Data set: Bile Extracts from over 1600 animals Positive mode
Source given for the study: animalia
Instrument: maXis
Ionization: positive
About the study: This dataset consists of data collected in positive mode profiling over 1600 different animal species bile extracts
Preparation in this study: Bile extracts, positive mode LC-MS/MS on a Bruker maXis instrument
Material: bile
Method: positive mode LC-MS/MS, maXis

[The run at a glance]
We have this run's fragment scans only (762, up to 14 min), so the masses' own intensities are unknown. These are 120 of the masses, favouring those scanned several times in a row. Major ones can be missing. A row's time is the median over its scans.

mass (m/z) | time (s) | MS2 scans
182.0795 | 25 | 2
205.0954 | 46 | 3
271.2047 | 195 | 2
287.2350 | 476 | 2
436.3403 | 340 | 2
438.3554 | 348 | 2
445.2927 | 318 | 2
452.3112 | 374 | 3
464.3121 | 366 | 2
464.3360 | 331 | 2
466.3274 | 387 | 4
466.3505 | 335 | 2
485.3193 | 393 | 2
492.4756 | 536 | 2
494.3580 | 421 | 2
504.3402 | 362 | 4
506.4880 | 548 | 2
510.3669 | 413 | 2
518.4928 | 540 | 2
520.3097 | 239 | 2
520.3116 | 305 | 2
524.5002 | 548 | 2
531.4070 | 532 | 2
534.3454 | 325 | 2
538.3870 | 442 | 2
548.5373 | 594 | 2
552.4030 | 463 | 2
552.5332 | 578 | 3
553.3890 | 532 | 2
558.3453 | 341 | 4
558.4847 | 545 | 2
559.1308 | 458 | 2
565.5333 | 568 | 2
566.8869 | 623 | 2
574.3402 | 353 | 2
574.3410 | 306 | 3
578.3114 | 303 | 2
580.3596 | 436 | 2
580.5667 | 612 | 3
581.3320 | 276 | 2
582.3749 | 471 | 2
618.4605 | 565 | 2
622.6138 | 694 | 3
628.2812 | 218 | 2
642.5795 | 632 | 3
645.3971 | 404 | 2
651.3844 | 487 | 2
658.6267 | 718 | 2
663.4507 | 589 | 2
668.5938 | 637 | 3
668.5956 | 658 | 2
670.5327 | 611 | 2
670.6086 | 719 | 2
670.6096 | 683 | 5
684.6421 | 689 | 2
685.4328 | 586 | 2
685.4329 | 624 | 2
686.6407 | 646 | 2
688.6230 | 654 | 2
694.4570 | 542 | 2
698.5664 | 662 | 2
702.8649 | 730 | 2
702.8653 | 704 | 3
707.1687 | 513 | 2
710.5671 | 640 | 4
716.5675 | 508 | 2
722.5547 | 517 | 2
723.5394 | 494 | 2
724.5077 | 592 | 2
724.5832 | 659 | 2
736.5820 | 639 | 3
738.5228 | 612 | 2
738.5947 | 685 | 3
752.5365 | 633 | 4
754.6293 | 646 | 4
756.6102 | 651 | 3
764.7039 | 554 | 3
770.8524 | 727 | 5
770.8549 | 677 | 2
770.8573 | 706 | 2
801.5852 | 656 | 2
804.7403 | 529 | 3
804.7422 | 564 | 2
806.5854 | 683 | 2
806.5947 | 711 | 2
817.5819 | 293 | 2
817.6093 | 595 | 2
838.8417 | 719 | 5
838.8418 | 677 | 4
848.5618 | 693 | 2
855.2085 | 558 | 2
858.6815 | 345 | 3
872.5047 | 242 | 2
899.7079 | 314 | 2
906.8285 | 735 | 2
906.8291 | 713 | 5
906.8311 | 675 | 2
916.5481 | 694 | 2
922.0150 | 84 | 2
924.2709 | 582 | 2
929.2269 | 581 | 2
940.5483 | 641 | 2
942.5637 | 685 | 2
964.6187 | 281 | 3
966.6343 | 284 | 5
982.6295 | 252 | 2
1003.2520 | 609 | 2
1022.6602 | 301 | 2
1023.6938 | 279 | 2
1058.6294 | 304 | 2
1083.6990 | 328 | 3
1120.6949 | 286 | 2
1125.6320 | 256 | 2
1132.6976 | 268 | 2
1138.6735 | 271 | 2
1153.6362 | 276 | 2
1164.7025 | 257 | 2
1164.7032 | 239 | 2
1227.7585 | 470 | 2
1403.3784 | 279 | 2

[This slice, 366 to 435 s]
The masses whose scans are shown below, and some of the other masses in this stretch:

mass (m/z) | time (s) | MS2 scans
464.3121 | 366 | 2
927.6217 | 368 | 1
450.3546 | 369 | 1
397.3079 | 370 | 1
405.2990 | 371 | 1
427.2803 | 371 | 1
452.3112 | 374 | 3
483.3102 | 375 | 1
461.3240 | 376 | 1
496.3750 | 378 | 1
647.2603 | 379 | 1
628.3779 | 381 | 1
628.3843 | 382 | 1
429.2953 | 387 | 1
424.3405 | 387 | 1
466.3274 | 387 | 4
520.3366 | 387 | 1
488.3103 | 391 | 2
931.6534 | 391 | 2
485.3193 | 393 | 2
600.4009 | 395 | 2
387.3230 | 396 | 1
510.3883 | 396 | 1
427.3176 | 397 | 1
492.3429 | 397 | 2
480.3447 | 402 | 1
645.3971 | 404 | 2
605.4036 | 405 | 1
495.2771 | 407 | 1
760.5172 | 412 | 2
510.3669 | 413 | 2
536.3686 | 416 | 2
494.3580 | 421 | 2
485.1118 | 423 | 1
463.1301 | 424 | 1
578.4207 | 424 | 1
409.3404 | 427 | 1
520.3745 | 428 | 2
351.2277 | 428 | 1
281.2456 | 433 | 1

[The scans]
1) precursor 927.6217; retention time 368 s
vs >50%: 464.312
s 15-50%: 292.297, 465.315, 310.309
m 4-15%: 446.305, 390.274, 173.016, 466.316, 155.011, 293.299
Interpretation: Best ion formula, uncertain: C46H93N2O12P2+.
Fragment ions: m/z 292.297 C20H38N+; m/z 310.309 C20H40NO+

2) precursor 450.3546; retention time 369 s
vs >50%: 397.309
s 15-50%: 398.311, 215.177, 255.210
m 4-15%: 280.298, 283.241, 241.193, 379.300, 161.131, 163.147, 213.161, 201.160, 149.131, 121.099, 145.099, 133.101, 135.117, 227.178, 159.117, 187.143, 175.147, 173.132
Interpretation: Ion C27H48NO4+, likely [M+NH4]+ of C27H44O4; structure open. Class: Steroids and steroid derivatives.
Fragment ions: m/z 121.099 C9H13+; m/z 133.101 C10H13+; m/z 135.117 C10H15+; m/z 145.099 C11H13+; m/z 149.131 C11H17+; m/z 159.117 C12H15+; m/z 161.131 C12H17+; m/z 163.147 C12H19+; m/z 173.132 C13H17+; m/z 175.147 C13H19+; m/z 213.161 C16H21+; m/z 215.177 C16H23+; m/z 227.178 C17H23+; m/z 241.193 C18H25+; m/z 280.298 C19H38N+ (C8H10O4 lost); m/z 379.300 C27H39O+; m/z 397.309 C27H41O2+ (2 H2O + NH3 lost)

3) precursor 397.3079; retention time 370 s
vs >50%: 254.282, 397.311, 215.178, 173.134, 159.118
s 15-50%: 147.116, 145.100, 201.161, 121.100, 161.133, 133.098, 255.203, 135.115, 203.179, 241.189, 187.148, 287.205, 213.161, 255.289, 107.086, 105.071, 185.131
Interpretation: Appears at about the same time as scan 2, and the two masses fit one molecule, C27H44O4, as [M+NH4]+ there and [M+H-2H2O]+ here. So this ion is probably C27H41O2+.
Fragment ions: m/z 105.071 C8H9+; m/z 107.086 C8H11+; m/z 121.100 C9H13+; m/z 135.115 C10H15+; m/z 145.100 C11H13+; m/z 147.116 C11H15+; m/z 161.133 C12H17+; m/z 185.131 C14H17+; m/z 187.148 C14H19+; m/z 201.161 C15H21+ (C12H20O2 lost); m/z 203.179 C15H23+ (C12H18O2 lost); m/z 213.161 C16H21+ (C11H20O2 lost); m/z 215.178 C16H23+ (C11H18O2 lost); m/z 397.311 precursor

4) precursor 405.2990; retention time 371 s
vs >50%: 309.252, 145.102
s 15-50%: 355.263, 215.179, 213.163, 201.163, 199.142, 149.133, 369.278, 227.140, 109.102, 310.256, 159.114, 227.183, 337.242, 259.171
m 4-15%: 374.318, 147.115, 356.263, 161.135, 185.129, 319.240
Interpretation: Ion formula C25H41O4+; adduct and structure open. Class: Steroids and steroid derivatives. This scan alone may not settle the call.
Fragment ions: m/z 109.102 C8H13+; m/z 145.102 C11H13+; m/z 147.115 C11H15+; m/z 149.133 C11H17+; m/z 185.129 C14H17+; m/z 201.163 C15H21+; m/z 213.163 C16H21+ (C9H20O4 lost); m/z 215.179 C16H23+ (C9H18O4 lost); m/z 319.240 C24H31+; m/z 355.263 C24H35O2+; m/z 369.278 C25H37O2+ (2 H2O lost)

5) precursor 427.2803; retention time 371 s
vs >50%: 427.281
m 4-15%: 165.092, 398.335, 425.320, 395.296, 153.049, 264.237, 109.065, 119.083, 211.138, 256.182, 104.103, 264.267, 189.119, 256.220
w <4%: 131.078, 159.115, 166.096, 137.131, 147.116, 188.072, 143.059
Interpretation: Ion formula C25H40NaO4+; adduct and structure open. This ion alone may not settle the call.

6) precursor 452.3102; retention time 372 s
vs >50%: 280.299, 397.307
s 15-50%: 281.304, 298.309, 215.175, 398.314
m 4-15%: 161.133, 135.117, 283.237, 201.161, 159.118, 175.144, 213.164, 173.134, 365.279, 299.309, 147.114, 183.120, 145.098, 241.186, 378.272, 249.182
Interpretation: A weak lead: LPE O-17:1, C22H46NO6P, [M+H]+. This scan alone may not settle the call.
Fragment ions: m/z 135.117 C10H15+; m/z 147.114 C11H15+; m/z 201.161 C15H21+; m/z 213.164 C16H21+; m/z 280.299 C19H38N+ (C3H9O6P lost); m/z 298.309 C19H40NO+ (C3H7O5P lost); m/z 365.279 C19H42O4P+ (C3H5NO2 lost); m/z 378.272 C19H41NO4P+ (C3H6O2 lost); m/z 397.307 C20H46O5P+ (C2HNO lost)

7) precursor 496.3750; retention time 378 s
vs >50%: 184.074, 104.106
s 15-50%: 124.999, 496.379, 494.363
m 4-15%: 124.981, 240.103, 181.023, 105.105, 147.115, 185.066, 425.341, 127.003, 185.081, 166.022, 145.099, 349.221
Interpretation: Ion formula C25H55NO6P+; adduct and structure open.

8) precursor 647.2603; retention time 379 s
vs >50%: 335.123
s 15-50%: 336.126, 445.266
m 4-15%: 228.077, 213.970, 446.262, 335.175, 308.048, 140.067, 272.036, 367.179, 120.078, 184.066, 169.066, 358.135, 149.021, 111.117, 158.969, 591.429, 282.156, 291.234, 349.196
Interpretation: Best ion formula, uncertain: C38H40NaO8+.
Fragment ions: m/z 111.117 C8H15+

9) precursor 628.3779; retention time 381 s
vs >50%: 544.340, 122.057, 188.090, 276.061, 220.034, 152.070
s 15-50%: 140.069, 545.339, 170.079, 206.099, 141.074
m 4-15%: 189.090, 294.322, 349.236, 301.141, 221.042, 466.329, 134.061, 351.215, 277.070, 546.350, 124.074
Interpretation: Neutral losses: C6H10O5 to 466.329. Candidate ion formulas, none certain: C34H55NNaO8+, score 0.09. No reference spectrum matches.

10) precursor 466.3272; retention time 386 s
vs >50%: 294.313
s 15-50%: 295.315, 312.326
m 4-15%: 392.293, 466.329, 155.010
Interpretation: Ion formula C23H49NO6P+; adduct and structure open. Class: Glycerophospholipids.
Fragment ions: m/z 294.313 C20H40N+ (C3H9O6P lost); m/z 312.326 C20H42NO+ (C3H7O5P lost); m/z 392.293 C20H43NO4P+ (C3H6O2 lost); m/z 466.329 precursor

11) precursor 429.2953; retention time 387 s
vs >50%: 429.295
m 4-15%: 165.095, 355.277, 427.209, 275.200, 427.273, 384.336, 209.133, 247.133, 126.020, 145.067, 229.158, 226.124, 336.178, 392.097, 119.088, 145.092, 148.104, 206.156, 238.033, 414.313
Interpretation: Best ion formula, uncertain: C25H42NaO4+. This scan alone may not settle the call.

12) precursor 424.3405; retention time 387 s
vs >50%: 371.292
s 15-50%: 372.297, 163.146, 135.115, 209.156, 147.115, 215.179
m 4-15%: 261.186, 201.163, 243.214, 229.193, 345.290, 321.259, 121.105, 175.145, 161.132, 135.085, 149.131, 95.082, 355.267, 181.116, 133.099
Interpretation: Likely Methyl Deoxycholate, COC(=O)CCC(C)C1CCC2C3CCC4CC(O)CCC4(C)C3CC(O)C12C or a close isomer (C25H42O4, [M+NH4]+). Class: Steroids and steroid derivatives.
Fragment ions: m/z 133.099 C10H13+; m/z 135.115 C10H15+; m/z 147.115 C11H15+; m/z 149.131 C11H17+; m/z 161.132 C12H17+; m/z 163.146 C12H19+; m/z 175.145 C13H19+; m/z 201.163 C15H21+; m/z 215.179 C16H23+; m/z 229.193 C17H25+; m/z 321.259 C24H33+; m/z 371.292 C25H39O2+ (2 H2O + NH3 lost)
Chance of each structure for C25H42O4 [M+NH4]+: Methyl Deoxycholate, COC(=O)CCC(C)C1CCC2C3CCC4CC(O)CCC4(C)C3CC(O)C12C, p=36%; COC(=O)CCC(C)C1CCC2C3C(O)CC4CC(O)CCC4(C)C3CCC12C, p=8%; COC(=O)CCC(C)C1CCC2C3CC(O)C4CC(O)CCC4(C)C3CCC12C, p=4%; COC(=O)CCC(C)C1CCC2C3CCC4CC(O)CCC4(C)C3C(O)CC12C, p=3%; something else, p=49%

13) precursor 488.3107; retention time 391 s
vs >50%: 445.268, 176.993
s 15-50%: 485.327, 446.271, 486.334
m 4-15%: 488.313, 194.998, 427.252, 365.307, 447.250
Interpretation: A weak lead: LPE O-18:1, C23H48NO6P, [M+Na]+.

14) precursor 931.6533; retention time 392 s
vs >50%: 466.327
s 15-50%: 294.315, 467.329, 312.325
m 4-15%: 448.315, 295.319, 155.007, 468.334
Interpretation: Comes out with scan 13, and the two masses fit one molecule, C23H48NO6P, as [M+Na]+ there and [2M+H]+ here. So this ion is probably C46H97N2O12P2+.
Fragment ions: m/z 155.007 C5H3N2O4+; m/z 294.315 C20H40N+; m/z 312.325 C20H42NO+

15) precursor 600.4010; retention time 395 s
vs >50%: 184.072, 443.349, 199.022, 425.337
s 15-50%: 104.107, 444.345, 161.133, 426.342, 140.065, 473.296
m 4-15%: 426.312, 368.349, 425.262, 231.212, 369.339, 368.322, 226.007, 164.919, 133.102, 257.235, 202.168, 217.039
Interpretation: LPC 24:4, C32H58NO7P, [M+H]+; lysophosphatidylcholine by its class-specific fragments.
Fragment ions: m/z 104.107 C5H14NO+; m/z 231.212 C17H27+; m/z 368.349 C23H46NO2+; m/z 425.262 C20H42O7P+ (C12H17N lost); m/z 426.312 C24H45NO3P+ (C8H14O4 lost); m/z 443.349 C29H47O3+; m/z 444.345 C28H46NO3+; m/z 473.296 C25H46O6P+ (C7H13NO lost)

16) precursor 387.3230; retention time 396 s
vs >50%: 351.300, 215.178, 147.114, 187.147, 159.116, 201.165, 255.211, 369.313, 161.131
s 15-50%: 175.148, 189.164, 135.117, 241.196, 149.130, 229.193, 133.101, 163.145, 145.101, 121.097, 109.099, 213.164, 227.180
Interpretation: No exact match. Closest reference: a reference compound, CC(CCC(O)C(C)C(=O)O)C1CCC2C3C(O)CC4CC(O)CCC4(C)C3CCC12C ([M+H-H2O]+ 433.3312), shifted by -46.0055 (-CH2O2). Ion formula C26H43O2+. Treat the relationship as a lead only.
Fragment ions: m/z 109.099 C8H13+; m/z 133.101 C10H13+; m/z 135.117 C10H15+; m/z 145.101 C11H13+; m/z 147.114 C11H15+; m/z 149.130 C11H17+; m/z 159.116 C12H15+; m/z 161.131 C12H17+; m/z 175.148 C13H19+; m/z 187.147 C14H19+; m/z 189.164 C14H21+ (C12H22O2 lost); m/z 213.164 C16H21+ (C10H22O2 lost); m/z 215.178 C16H23+ (C10H20O2 lost); m/z 227.180 C17H23+ (C9H20O2 lost); m/z 229.193 C17H25+ (C9H18O2 lost); m/z 241.196 C18H25+ (C8H18O2 lost); m/z 255.211 C19H27+ (C7H16O2 lost); m/z 351.300 C26H39+ (2 H2O lost); m/z 369.313 C26H41O+ (H2O lost)

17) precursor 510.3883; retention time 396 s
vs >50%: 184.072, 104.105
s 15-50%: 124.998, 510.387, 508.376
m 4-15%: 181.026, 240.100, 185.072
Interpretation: C26H56NO6P, [M+H]+: LPC O-18:0 or an isomer (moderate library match). (ether lysophosphatidylcholine).
Fragment ions: m/z 104.105 C5H14NO+; m/z 124.998 C2H6O4P+; m/z 184.072 C5H15NO4P+; m/z 510.387 precursor

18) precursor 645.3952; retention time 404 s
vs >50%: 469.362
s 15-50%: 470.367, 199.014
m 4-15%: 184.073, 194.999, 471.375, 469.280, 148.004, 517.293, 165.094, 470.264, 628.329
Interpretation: Ion C35H58NaO9+, likely [M+Na]+ of C35H58O9; structure open.
Fragment ions: m/z 469.280 C25H41O8+ (C10H17NaO lost); m/z 469.362 C29H50NaO3+ (C6H8O6 lost); m/z 471.375 C29H52NaO3+ (C6H6O6 lost)

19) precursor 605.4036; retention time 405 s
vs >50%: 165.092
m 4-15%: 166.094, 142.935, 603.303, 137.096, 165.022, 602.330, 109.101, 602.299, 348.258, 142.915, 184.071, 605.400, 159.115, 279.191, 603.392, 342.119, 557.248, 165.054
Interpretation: Best ion formula, uncertain: C35H57O8+. This scan alone may not settle the call.

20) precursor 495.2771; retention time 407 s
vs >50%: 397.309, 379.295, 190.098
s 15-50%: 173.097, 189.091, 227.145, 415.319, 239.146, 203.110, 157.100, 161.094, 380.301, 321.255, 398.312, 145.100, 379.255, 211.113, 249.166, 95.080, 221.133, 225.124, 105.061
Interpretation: Neutral losses: SO3 to 415.319. No confident formula. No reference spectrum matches.

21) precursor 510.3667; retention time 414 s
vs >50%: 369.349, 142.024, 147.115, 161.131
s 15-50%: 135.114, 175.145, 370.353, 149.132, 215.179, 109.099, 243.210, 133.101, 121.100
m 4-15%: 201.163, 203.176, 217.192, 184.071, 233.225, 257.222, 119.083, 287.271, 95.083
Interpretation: Ion formula C29H53NO4P+; adduct and structure open. Class: Steroids and steroid derivatives.
Fragment ions: m/z 95.083 C7H11+; m/z 109.099 C8H13+; m/z 121.100 C9H13+; m/z 133.101 C10H13+; m/z 135.114 C10H15+; m/z 142.024 C2H9NO4P+; m/z 147.115 C11H15+; m/z 149.132 C11H17+; m/z 161.131 C12H17+; m/z 175.145 C13H19+; m/z 184.071 C5H15NO4P+; m/z 201.163 C15H21+; m/z 203.176 C15H23+; m/z 215.179 C16H23+; m/z 217.192 C16H25+; m/z 233.225 C17H29+; m/z 243.210 C18H27+; m/z 257.222 C19H29+; m/z 287.271 C21H35+; m/z 369.349 C27H45+ (C2H8NO4P lost)

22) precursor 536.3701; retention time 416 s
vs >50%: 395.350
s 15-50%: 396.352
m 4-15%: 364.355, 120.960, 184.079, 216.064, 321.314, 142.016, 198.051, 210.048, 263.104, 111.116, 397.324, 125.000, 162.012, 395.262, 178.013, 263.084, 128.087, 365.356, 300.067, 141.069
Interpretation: Ion formula C27H55NO7P+; adduct and structure open. Class: Glycerophospholipids.
Fragment ions: m/z 111.116 C8H15+; m/z 125.000 C2H6O4P+; m/z 141.069 C11H9+; m/z 198.051 C5H13NO5P+; m/z 321.314 C22H41O+; m/z 364.355 C24H46NO+ (C3H9O6P lost); m/z 395.350 C25H47O3+ (C2H8NO4P lost)

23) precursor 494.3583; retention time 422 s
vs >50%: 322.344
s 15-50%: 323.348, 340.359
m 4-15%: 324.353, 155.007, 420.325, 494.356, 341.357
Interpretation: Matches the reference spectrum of LPE O-20:1: C25H52NO6P, ion [M+H]+. (ether lysophosphatidylethanolamine).
Fragment ions: m/z 322.344 C22H44N+ (C3H9O6P lost); m/z 340.359 C22H46NO+ (C3H7O5P lost); m/z 494.356 precursor

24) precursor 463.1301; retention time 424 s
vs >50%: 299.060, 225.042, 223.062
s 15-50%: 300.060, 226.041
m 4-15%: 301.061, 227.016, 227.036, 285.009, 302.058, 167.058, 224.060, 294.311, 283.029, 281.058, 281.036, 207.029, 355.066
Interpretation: Reads as siloxane background ion.

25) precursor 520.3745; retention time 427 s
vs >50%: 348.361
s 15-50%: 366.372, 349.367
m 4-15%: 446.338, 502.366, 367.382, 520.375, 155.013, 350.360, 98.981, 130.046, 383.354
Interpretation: Probably LPE O-22:2, C27H54NO6P, as [M+H]+.
Fragment ions: m/z 348.361 C24H46N+ (C3H9O6P lost); m/z 366.372 C24H48NO+ (C3H7O5P lost); m/z 446.338 C24H49NO4P+ (C3H6O2 lost); m/z 502.366 C27H53NO5P+ (H2O lost); m/z 520.375 precursor

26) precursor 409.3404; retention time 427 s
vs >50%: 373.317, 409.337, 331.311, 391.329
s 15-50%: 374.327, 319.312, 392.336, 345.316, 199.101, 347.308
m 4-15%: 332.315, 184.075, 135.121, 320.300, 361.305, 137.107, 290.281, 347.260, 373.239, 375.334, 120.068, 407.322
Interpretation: Best ion formula, uncertain: C24H45N2O3+.
Fragment ions: m/z 137.107 C8H13N2+; m/z 290.281 C20H36N+ (C4H9NO3 lost); m/z 319.312 C21H39N2+ (C3H6O3 lost); m/z 331.311 C22H39N2+ (C2H6O3 lost); m/z 373.317 C24H41N2O+ (2 H2O lost); m/z 391.329 C24H43N2O2+ (H2O lost); m/z 409.337 precursor

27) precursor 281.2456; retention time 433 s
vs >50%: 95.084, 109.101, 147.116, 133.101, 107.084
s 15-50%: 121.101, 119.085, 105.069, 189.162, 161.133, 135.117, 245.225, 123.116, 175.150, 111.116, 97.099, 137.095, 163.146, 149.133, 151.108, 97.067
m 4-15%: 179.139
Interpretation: Ion formula C18H33O2+; adduct and structure open.
Fragment ions: m/z 95.084 C7H11+ (C11H22O2 lost); m/z 97.099 C7H13+ (C11H20O2 lost); m/z 105.069 C8H9+; m/z 107.084 C8H11+ (C10H22O2 lost); m/z 109.101 C8H13+ (C10H20O2 lost); m/z 111.116 C8H15+ (C10H18O2 lost); m/z 119.085 C9H11+; m/z 121.101 C9H13+ (C9H20O2 lost); m/z 123.116 C9H15+ (C9H18O2 lost); m/z 133.101 C10H13+; m/z 135.117 C10H15+ (C8H18O2 lost); m/z 137.095 C9H13O+ (C9H20O lost); m/z 147.116 C11H15+; m/z 149.133 C11H17+ (C7H16O2 lost); m/z 163.146 C12H19+ (C6H14O2 lost); m/z 245.225 C18H29+ (2 H2O lost)

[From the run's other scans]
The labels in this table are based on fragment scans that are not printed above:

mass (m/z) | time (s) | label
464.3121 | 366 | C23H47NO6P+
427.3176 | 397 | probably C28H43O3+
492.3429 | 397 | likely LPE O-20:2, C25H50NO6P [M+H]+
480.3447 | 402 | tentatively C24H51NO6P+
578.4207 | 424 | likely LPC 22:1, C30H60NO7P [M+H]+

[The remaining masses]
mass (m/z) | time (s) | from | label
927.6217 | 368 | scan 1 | tentatively C46H93N2O12P2+
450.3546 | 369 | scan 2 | probably C27H44O4 [M+NH4]+
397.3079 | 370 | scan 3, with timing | probably [M+H-2H2O]+ of the molecule that gives 450.3546 (C27H44O4)
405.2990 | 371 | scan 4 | probably C25H41O4+
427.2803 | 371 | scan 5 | probably C25H40NaO4+
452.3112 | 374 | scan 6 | tentatively LPE O-17:1, C22H46NO6P [M+H]+
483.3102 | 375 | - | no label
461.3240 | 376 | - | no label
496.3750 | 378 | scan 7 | probably C25H55NO6P+
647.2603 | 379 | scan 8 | tentatively C38H40NaO8+
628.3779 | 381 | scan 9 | no label
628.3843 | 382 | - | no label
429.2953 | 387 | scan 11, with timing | probably [M+Na]+ of the molecule that gives 424.3405 (likely Methyl Deoxycholate or an isomer)
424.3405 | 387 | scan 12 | likely Methyl Deoxycholate or an isomer, C25H42O4 [M+NH4]+
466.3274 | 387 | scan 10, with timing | probably [M+H]+ of the molecule that gives 488.3103 (tentatively LPE O-18:1)
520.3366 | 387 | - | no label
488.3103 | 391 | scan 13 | tentatively LPE O-18:1, C23H48NO6P [M+Na]+
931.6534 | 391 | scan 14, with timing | probably [2M+H]+ of the molecule that gives 488.3103 (tentatively LPE O-18:1)
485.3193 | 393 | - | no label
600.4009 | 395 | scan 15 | LPC 24:4, C32H58NO7P [M+H]+
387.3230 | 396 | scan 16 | C26H43O2+
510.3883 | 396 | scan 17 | tentatively LPC O-18:0 or an isomer, C26H56NO6P [M+H]+
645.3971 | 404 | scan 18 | probably C35H58O9 [M+Na]+
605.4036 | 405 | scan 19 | tentatively C35H57O8+
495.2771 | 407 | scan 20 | no label
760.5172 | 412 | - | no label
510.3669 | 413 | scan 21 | C29H53NO4P+
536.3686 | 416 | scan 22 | C27H55NO7P+
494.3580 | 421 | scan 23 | putatively LPE O-20:1, C25H52NO6P [M+H]+
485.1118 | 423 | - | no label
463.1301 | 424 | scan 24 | probably a siloxane background ion
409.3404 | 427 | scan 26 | tentatively C24H45N2O3+
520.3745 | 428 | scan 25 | likely LPE O-22:2, C27H54NO6P [M+H]+
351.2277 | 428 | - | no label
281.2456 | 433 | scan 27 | C18H33O2+

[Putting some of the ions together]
- At 369 s, 2 masses probably come from one molecule, C27H44O4: 450.3546 [M+NH4]+ and 397.3079 [M+H-2H2O]+.
- At 387 s, 2 masses probably come from one molecule, likely Methyl Deoxycholate or an isomer (C25H42O4): 424.3405 [M+NH4]+ and 429.2953 [M+Na]+.
- At 391 s, 3 masses probably come from one molecule, tentatively LPE O-18:1 (C23H48NO6P): 488.3103 [M+Na]+, 466.3274 [M+H]+ and 931.6534 [2M+H]+.